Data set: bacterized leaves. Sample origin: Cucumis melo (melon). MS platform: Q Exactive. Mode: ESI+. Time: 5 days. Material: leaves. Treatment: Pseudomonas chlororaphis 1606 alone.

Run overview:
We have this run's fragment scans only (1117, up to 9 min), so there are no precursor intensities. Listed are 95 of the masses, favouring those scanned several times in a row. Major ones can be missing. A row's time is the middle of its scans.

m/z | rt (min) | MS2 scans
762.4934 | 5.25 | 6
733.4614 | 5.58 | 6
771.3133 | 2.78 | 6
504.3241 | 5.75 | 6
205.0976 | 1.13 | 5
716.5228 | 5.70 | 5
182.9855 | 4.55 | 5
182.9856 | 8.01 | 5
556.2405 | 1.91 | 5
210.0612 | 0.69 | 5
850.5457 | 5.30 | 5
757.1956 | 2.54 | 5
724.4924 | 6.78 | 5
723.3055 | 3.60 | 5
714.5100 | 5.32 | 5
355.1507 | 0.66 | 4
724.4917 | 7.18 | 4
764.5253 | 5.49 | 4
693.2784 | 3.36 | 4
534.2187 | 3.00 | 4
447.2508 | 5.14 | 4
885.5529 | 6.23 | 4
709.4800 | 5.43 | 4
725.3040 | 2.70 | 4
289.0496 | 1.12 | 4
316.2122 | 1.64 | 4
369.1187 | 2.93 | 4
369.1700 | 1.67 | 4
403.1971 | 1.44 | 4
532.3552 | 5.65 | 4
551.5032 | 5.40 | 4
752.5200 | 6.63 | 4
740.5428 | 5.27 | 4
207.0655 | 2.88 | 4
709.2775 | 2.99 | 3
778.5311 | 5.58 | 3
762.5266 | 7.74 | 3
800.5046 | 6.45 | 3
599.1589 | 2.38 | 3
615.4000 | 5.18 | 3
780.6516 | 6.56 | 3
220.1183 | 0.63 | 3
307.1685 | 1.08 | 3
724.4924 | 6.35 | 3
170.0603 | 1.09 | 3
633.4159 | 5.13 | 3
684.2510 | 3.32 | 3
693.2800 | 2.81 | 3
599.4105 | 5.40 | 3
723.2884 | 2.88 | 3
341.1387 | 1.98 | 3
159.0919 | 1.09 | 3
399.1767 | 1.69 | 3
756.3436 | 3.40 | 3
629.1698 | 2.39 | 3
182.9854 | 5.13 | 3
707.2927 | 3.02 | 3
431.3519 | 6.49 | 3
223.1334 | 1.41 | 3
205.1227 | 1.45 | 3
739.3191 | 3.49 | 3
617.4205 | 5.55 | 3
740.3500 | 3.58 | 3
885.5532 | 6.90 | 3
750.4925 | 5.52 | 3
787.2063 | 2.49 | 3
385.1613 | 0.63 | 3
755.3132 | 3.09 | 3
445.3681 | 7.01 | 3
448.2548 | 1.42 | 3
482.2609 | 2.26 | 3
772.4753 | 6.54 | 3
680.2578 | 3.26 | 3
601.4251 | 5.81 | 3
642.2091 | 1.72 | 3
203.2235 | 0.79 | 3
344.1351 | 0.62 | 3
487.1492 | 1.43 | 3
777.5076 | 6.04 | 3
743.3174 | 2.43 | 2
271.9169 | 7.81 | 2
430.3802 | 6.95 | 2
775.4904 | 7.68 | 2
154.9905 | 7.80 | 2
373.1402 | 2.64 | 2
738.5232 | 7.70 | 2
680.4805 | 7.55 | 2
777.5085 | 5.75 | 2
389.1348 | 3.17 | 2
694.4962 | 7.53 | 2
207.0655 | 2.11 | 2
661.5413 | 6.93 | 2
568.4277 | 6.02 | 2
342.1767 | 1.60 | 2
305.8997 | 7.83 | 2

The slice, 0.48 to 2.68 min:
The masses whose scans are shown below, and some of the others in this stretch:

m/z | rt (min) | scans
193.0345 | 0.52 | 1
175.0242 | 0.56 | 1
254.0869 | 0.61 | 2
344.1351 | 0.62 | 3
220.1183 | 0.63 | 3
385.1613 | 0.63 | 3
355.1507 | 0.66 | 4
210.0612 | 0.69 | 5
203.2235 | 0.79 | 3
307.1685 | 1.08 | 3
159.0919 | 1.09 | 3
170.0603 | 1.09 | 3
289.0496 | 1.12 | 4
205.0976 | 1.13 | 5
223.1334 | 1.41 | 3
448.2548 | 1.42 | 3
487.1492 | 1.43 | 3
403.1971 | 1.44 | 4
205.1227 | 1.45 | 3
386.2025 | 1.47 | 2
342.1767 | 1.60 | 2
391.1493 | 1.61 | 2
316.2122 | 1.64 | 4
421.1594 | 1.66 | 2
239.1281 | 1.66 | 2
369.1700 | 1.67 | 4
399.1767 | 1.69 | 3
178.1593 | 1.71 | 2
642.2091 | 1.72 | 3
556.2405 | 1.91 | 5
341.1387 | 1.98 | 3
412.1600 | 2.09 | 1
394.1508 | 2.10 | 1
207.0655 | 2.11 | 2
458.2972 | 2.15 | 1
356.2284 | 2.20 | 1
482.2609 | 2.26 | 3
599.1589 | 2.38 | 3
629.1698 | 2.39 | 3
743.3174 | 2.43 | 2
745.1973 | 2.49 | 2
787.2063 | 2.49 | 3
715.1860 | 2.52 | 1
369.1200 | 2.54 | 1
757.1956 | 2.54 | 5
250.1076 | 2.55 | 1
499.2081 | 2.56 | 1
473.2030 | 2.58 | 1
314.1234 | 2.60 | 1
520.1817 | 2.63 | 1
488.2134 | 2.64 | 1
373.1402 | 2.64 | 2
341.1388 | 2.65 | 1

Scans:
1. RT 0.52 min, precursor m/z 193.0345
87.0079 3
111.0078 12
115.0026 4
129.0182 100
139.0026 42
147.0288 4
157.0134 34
Level 2: Citric acid | C6H8O7 | [M+H]+ | O=C(O)CC(O)(CC(=O)O)C(=O)O. Belongs to Organic acids and derivatives > Carboxylic acids and derivatives.
Peak formulas, by exact mass: 111.0078: C5H3O3+; 115.0026: C4H3O4+ (C2H6O3 lost); 129.0182: C5H5O4+ (CH2O2 + H2O lost); 147.0288: C5H7O5+ (CH2O2 lost); 157.0134: C6H5O5+ (2 H2O lost)

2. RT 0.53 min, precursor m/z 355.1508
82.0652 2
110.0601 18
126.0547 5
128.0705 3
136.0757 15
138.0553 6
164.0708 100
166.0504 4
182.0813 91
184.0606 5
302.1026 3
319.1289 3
Best ion formula, uncertain: C16H23N2O7+. Another ion of the same compound would help confirm this. Confidence 0.71.
Peak formulas, by exact mass: 110.0601: C6H8NO+; 126.0547: C6H8NO2+; 136.0757: C8H10NO+; 138.0553: C7H8NO2+; 164.0708: C9H10NO2+; 182.0813: C9H12NO3+; 184.0606: C8H10NO4+

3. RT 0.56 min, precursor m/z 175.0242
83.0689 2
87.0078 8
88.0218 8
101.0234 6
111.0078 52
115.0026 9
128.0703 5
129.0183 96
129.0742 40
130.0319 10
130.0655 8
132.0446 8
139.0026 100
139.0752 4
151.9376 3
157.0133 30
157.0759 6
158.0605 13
Appears at about the same time as scan 1, and together they fit one molecule, C6H8O7, as [M+H]+ there and [M+H-H2O]+ here. So this ion is probably C6H7O6+.
Peak formulas, by exact mass: 87.0078: C3H3O3+ (C3H4O3 lost); 101.0234: C4H5O3+ (C2H2O3 lost); 111.0078: C5H3O3+ (CH2O2 + H2O lost); 115.0026: C4H3O4+ (C2H4O2 lost); 129.0183: C5H5O4+ (CH2O2 lost); 157.0133: C6H5O5+ (H2O lost)

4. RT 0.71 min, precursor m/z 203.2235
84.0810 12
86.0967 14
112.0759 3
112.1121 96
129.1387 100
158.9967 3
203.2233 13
Spermine, NCCCNCCCCNCCCN; C10H26N4, [M+H]+. No standard was run. Confidence 0.92. Class: Organonitrogen compounds.
Chance of each structure for C10H26N4 [M+H]+: Spermine, NCCCNCCCCNCCCN, p=0.92; not listed, p=0.08
Peak formulas, by exact mass: 84.0810: C5H10N+; 86.0967: C5H12N+; 129.1387: C7H17N2+ (piece *CCCCNCCCN); 203.2233: C10H27N4+ (precursor)

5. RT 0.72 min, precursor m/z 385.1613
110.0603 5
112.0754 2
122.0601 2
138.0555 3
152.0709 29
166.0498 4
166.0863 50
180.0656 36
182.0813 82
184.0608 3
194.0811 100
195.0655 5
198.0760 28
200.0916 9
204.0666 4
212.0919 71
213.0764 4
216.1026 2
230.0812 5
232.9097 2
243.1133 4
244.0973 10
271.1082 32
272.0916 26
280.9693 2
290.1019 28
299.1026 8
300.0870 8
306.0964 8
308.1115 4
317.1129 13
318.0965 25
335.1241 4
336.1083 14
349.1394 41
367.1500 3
The ion is C17H25N2O8+. Another ion of the same compound would help confirm this. Confidence 0.91.
Peak formulas, by exact mass: 110.0603: C6H8NO+; 152.0709: C8H10NO2+; 166.0863: C9H12NO2+; 180.0656: C9H10NO3+; 182.0813: C9H12NO3+; 194.0811: C10H12NO3+; 195.0655: C10H11O4+; 198.0760: C9H12NO4+; 200.0916: C9H14NO4+; 204.0666: C11H10NO3+; 212.0919: C10H14NO4+; 244.0973: C14H14NO3+; 271.1082: C15H15N2O3+; 272.0916: C15H14NO4+; 290.1019: C15H16NO5+; 299.1026: C16H15N2O4+; 300.0870: C16H14NO5+; 306.0964: C15H16NO6+; 317.1129: C16H17N2O5+; 318.0965: C16H16NO6+; 335.1241: C16H19N2O6+; 336.1083: C16H18NO7+; 349.1394: C17H21N2O6+ (2 H2O lost)

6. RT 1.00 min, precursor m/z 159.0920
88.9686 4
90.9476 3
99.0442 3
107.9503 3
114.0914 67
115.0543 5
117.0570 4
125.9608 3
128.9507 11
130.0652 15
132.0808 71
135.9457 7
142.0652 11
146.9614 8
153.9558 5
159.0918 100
The ion is C10H11N2+. Confidence 1.00.
Peak formulas, by exact mass: 115.0543: C9H7+ (CH4N2 lost); 130.0652: C9H8N+ (CH3N lost); 132.0808: C9H10N+ (HCN lost); 142.0652: C10H8N+ (NH3 lost); 159.0918: C10H11N2+ (precursor)

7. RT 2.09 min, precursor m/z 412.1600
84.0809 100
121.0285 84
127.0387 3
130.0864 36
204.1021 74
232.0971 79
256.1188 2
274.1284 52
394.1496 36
Mass differences fit H2O to 394.1496, C6H12O6 to 232.0971. Formula candidates: C19H26NO9+, score 0.82. Under C19H26NO9+: fragment formulas: 394.1496 C19H24NO8+, 274.1284 C12H20NO6+, 232.0971 C13H14NO3+, 204.1021 C12H14NO2+, 130.0864 C6H12NO2+, 121.0285 C7H5O2+, 84.0809 C5H10N+.

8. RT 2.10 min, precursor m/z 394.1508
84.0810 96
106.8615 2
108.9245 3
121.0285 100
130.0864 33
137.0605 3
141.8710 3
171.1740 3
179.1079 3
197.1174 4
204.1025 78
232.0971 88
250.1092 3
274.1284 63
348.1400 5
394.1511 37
Mass differences fit C6H10O5 to 232.0971. Formula candidates: C19H24NO8+, score 0.82. Under C19H24NO8+: peaks explained: 274.1284 C12H20NO6+, 232.0971 C13H14NO3+, 204.1025 C12H14NO2+, 121.0285 C7H5O2+.

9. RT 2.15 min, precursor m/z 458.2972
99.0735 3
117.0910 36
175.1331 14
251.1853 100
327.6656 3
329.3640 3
Small ions: 117.0910 C6H13O2+. Formula candidates: C20H44NO10+, score 0.39.

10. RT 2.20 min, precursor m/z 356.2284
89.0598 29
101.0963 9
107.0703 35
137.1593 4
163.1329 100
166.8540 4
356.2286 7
Best ion formula, uncertain: C15H34NO8+. Confidence 0.70.
Peak formulas, by exact mass: 89.0598: C4H9O2+; 101.0963: C6H13O+; 107.0703: C4H11O3+; 163.1329: C8H19O3+; 356.2286: C15H34NO8+ (precursor)

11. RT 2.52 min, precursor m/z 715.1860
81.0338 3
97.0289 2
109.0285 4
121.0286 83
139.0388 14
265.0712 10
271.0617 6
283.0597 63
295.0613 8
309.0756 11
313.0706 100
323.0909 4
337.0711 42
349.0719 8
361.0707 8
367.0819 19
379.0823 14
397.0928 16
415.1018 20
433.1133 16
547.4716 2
Likely formula C34H34O17 ([M+H]+, ion C34H35O17+). Confidence 0.99. Class: Flavonoids.
Chance of each structure for C34H34O17 [M+H]+: O=C(OCC1OC(OC2C(c3c(O)cc4oc(-c5ccc(O)cc5)cc(=O)c4c3O)OC(CO)C(O)C2O)C(O)C(O)C1O)c1ccc(O)cc1 (in silico), p=0.15; O=C(OCC1OC(Oc2cc3oc(-c4ccc(O)cc4)cc(=O)c3c(O)c2C2OC(CO)C(O)C(O)C2O)C(O)C(O)C1O)c1ccc(O)cc1 (in silico), p=0.06; not listed, p=0.79
Peak formulas, by exact mass: 121.0286: C7H5O2+; 139.0388: C7H7O3+; 265.0712: C13H13O6+; 283.0597: C16H11O5+; 295.0613: C17H11O5+; 309.0756: C18H13O5+; 313.0706: C17H13O6+; 323.0909: C19H15O5+; 337.0711: C19H13O6+; 349.0719: C20H13O6+; 361.0707: C21H13O6+; 367.0819: C20H15O7+; 379.0823: C21H15O7+; 397.0928: C21H17O8+; 415.1018: C21H19O9+; 433.1133: C21H21O10+

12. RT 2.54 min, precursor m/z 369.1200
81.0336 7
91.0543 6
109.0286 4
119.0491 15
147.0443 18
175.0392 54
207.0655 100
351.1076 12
The ion is C17H21O9+. Confidence 1.00. Class: Cinnamic acids and derivatives.
Peak formulas, by exact mass: 81.0336: C5H5O+; 91.0543: C7H7+; 109.0286: C6H5O2+; 119.0491: C8H7O+; 147.0443: C9H7O2+; 175.0392: C10H7O3+; 207.0655: C11H11O4+; 351.1076: C17H19O8+ (H2O lost)

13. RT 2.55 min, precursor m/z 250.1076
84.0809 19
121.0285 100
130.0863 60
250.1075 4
Likely formula C13H15NO4 ([M+H]+, ion C13H16NO4+). Confidence 0.98.
Chance of each structure for C13H15NO4 [M+H]+: 1-(4-hydroxybenzoyl)piperidine-2-carboxylic acid, O=C(O)C1CCCCN1C(=O)c1ccc(O)cc1, p=0.12; 1-(4-hydroxybenzoyl)-2-methylpyrrolidine-2-carboxylic acid, CC1(C(=O)O)CCCN1C(=O)c1ccc(O)cc1, p=0.05; not listed, p=0.83
Peak formulas, by exact mass: 84.0809: C5H10N+; 121.0285: C7H5O2+; 130.0863: C6H12NO2+; 250.1075: C13H16NO4+ (precursor)

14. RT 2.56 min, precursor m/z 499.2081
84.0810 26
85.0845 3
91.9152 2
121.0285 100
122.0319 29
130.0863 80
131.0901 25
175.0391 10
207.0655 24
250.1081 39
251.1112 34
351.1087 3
Elutes with scan 13, and the two masses fit one molecule, C13H15NO4, as [M+H]+ there and [2M+H]+ here. So this ion is probably C26H31N2O8+.
Chance of each structure for C13H15NO4 [2M+H]+: 1-(4-hydroxybenzoyl)piperidine-2-carboxylic acid, O=C(O)C1CCCCN1C(=O)c1ccc(O)cc1, p=0.23; 1-[(4-hydroxybenzoyl)amino]cyclopentane-1-carboxylic acid, O=C(NC1(C(=O)O)CCCC1)c1ccc(O)cc1, p=0.08; 1-(4-hydroxybenzoyl)-2-methylpyrrolidine-2-carboxylic acid, CC1(C(=O)O)CCCN1C(=O)c1ccc(O)cc1, p=0.03; not listed, p=0.66
Peak formulas, by exact mass: 84.0810: C5H10N+; 121.0285: C7H5O2+; 130.0863: C6H12NO2+; 175.0391: C10H7O3+; 207.0655: C11H11O4+; 250.1081: C13H16NO4+

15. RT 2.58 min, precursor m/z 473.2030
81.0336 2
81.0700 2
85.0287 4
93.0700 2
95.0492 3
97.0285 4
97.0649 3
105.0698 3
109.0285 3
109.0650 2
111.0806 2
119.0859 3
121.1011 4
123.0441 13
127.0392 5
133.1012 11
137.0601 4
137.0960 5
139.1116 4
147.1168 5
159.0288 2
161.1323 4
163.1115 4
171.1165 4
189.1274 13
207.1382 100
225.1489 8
The ion is C22H33O11+. Confidence 0.99.
Peak formulas, by exact mass: 85.0287: C4H5O2+; 123.0441: C7H7O2+; 127.0392: C6H7O3+; 133.1012: C10H13+; 137.0601: C8H9O2+; 137.0960: C9H13O+; 139.1116: C9H15O+; 147.1168: C11H15+; 161.1323: C12H17+; 171.1165: C13H15+; 189.1274: C13H17O+; 207.1382: C13H19O2+; 225.1489: C13H21O3+

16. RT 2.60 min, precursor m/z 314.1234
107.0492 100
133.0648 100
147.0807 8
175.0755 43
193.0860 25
The ion is C14H20NO7+. Confidence 0.94.
Peak formulas, by exact mass: 107.0492: C7H7O+; 133.0648: C9H9O+; 147.0807: C10H11O+; 175.0755: C11H11O2+; 193.0860: C11H13O3+

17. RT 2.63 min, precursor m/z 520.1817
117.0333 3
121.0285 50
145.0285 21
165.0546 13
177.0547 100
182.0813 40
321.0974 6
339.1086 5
The ion is C25H30NO11+. Confidence 0.99. Class: Cinnamic acids and derivatives.
Peak formulas, by exact mass: 121.0285: C7H5O2+; 145.0285: C9H5O2+; 165.0546: C9H9O3+; 177.0547: C10H9O3+; 182.0813: C9H12NO3+; 321.0974: C16H17O7+; 339.1086: C16H19O8+

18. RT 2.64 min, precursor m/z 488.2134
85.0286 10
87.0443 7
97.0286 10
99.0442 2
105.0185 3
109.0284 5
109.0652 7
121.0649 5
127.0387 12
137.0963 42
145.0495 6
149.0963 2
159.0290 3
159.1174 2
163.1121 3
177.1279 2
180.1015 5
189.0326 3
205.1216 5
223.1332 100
Likely formula C22H30O11 ([M+NH4]+, ion C22H34NO11+). Confidence 0.97.
Peak formulas, by exact mass: 85.0286: C4H5O2+; 87.0443: C4H7O2+; 97.0286: C5H5O2+; 109.0284: C6H5O2+; 109.0652: C7H9O+; 121.0649: C8H9O+; 127.0387: C6H7O3+; 137.0963: C9H13O+; 145.0495: C6H9O4+; 180.1015: C10H14NO2+; 205.1216: C13H17O2+; 223.1332: C13H19O3+

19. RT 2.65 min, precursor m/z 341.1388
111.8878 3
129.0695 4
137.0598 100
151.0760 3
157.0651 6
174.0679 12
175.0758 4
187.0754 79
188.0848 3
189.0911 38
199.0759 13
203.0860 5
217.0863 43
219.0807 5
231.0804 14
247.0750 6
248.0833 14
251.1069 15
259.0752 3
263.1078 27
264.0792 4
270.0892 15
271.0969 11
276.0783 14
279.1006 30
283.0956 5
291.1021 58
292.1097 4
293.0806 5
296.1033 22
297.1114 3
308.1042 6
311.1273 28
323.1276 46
The ion is C20H21O5+. Confidence 1.00.
Peak formulas, by exact mass: 137.0598: C8H9O2+; 157.0651: C11H9O+; 174.0679: C11H10O2+•; 175.0758: C11H11O2+; 187.0754: C12H11O2+; 189.0911: C12H13O2+; 199.0759: C13H11O2+; 203.0860: C16H11+; 217.0863: C13H13O3+; 219.0807: C16H11O+; 231.0804: C17H11O+; 247.0750: C17H11O2+; 248.0833: C17H12O2+•; 251.1069: C17H15O2+ (C3H6O3 lost); 263.1078: C18H15O2+ (C2H6O3 lost); 270.0892: C16H14O4+•; 271.0969: C16H15O4+ (C4H6O lost); 276.0783: C18H12O3+•; 291.1021: C19H15O3+; 293.0806: C18H13O4+; 311.1273: C19H19O4+ (CH2O lost); 323.1276: C20H19O4+ (H2O lost)

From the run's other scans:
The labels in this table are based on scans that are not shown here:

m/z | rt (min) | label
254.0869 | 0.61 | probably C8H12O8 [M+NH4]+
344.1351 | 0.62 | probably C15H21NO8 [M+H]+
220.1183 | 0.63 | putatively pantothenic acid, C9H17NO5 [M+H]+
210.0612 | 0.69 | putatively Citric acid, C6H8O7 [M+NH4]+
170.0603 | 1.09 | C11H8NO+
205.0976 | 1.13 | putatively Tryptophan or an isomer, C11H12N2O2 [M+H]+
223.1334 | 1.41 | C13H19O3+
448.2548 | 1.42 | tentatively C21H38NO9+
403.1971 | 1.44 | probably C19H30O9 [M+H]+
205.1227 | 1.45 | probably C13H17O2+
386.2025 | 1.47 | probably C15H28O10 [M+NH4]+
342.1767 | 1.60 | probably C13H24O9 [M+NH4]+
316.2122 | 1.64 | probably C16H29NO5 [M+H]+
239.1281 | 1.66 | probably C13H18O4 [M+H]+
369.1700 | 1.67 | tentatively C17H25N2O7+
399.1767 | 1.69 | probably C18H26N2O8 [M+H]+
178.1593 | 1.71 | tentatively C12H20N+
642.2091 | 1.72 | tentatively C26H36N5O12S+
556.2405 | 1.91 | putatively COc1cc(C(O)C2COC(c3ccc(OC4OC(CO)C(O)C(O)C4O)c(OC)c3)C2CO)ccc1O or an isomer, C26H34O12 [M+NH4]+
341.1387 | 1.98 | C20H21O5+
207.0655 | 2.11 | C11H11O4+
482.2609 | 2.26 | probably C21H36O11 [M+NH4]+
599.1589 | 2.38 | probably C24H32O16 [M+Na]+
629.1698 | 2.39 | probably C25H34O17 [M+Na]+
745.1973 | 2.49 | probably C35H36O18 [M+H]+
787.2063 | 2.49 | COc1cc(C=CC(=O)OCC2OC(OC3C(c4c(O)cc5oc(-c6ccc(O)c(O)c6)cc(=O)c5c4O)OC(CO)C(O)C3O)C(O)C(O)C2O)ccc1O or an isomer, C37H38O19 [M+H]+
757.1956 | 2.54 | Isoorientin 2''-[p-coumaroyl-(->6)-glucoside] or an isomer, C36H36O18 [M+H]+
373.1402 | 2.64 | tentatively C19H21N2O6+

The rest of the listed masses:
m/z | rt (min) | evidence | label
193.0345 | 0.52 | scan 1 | putatively Citric acid, C6H8O7 [M+H]+
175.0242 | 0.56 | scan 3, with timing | probably [M+H-H2O]+ of the molecule that gives 193.0345 (putatively Citric acid)
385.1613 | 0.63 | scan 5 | probably C17H25N2O8+
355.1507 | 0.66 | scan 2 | tentatively C16H23N2O7+
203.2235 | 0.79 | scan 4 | Spermine, C10H26N4 [M+H]+
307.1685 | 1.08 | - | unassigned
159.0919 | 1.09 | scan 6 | C10H11N2+
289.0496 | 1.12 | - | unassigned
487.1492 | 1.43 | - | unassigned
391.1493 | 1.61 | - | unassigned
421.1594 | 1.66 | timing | probably [M+Na]+ of the molecule that gives 399.1767 (C18H26N2O8)
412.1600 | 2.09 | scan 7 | unassigned
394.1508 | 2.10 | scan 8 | unassigned
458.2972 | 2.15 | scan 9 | unassigned
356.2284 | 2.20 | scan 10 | tentatively C15H34NO8+
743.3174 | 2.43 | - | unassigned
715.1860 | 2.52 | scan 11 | probably C34H34O17 [M+H]+
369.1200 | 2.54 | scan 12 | C17H21O9+
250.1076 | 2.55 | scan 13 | probably C13H15NO4 [M+H]+
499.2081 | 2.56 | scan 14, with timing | probably [2M+H]+ of the molecule that gives 250.1076 (C13H15NO4)
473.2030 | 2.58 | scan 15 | C22H33O11+
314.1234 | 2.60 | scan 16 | C14H20NO7+
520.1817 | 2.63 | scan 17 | C25H30NO11+
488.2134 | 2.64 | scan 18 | probably C22H30O11 [M+NH4]+
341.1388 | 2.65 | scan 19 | C20H21O5+

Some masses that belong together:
- At 0.52 min, 2 masses probably come from one molecule, putatively Citric acid (C6H8O7): 193.0345 [M+H]+ and 175.0242 [M+H-H2O]+.
- At 1.69 min, 2 masses probably come from one molecule, C18H26N2O8: 399.1767 [M+H]+ and 421.1594 [M+Na]+.
- At 2.55 min, 2 masses probably come from one molecule, C13H15NO4: 250.1076 [M+H]+ and 499.2081 [2M+H]+.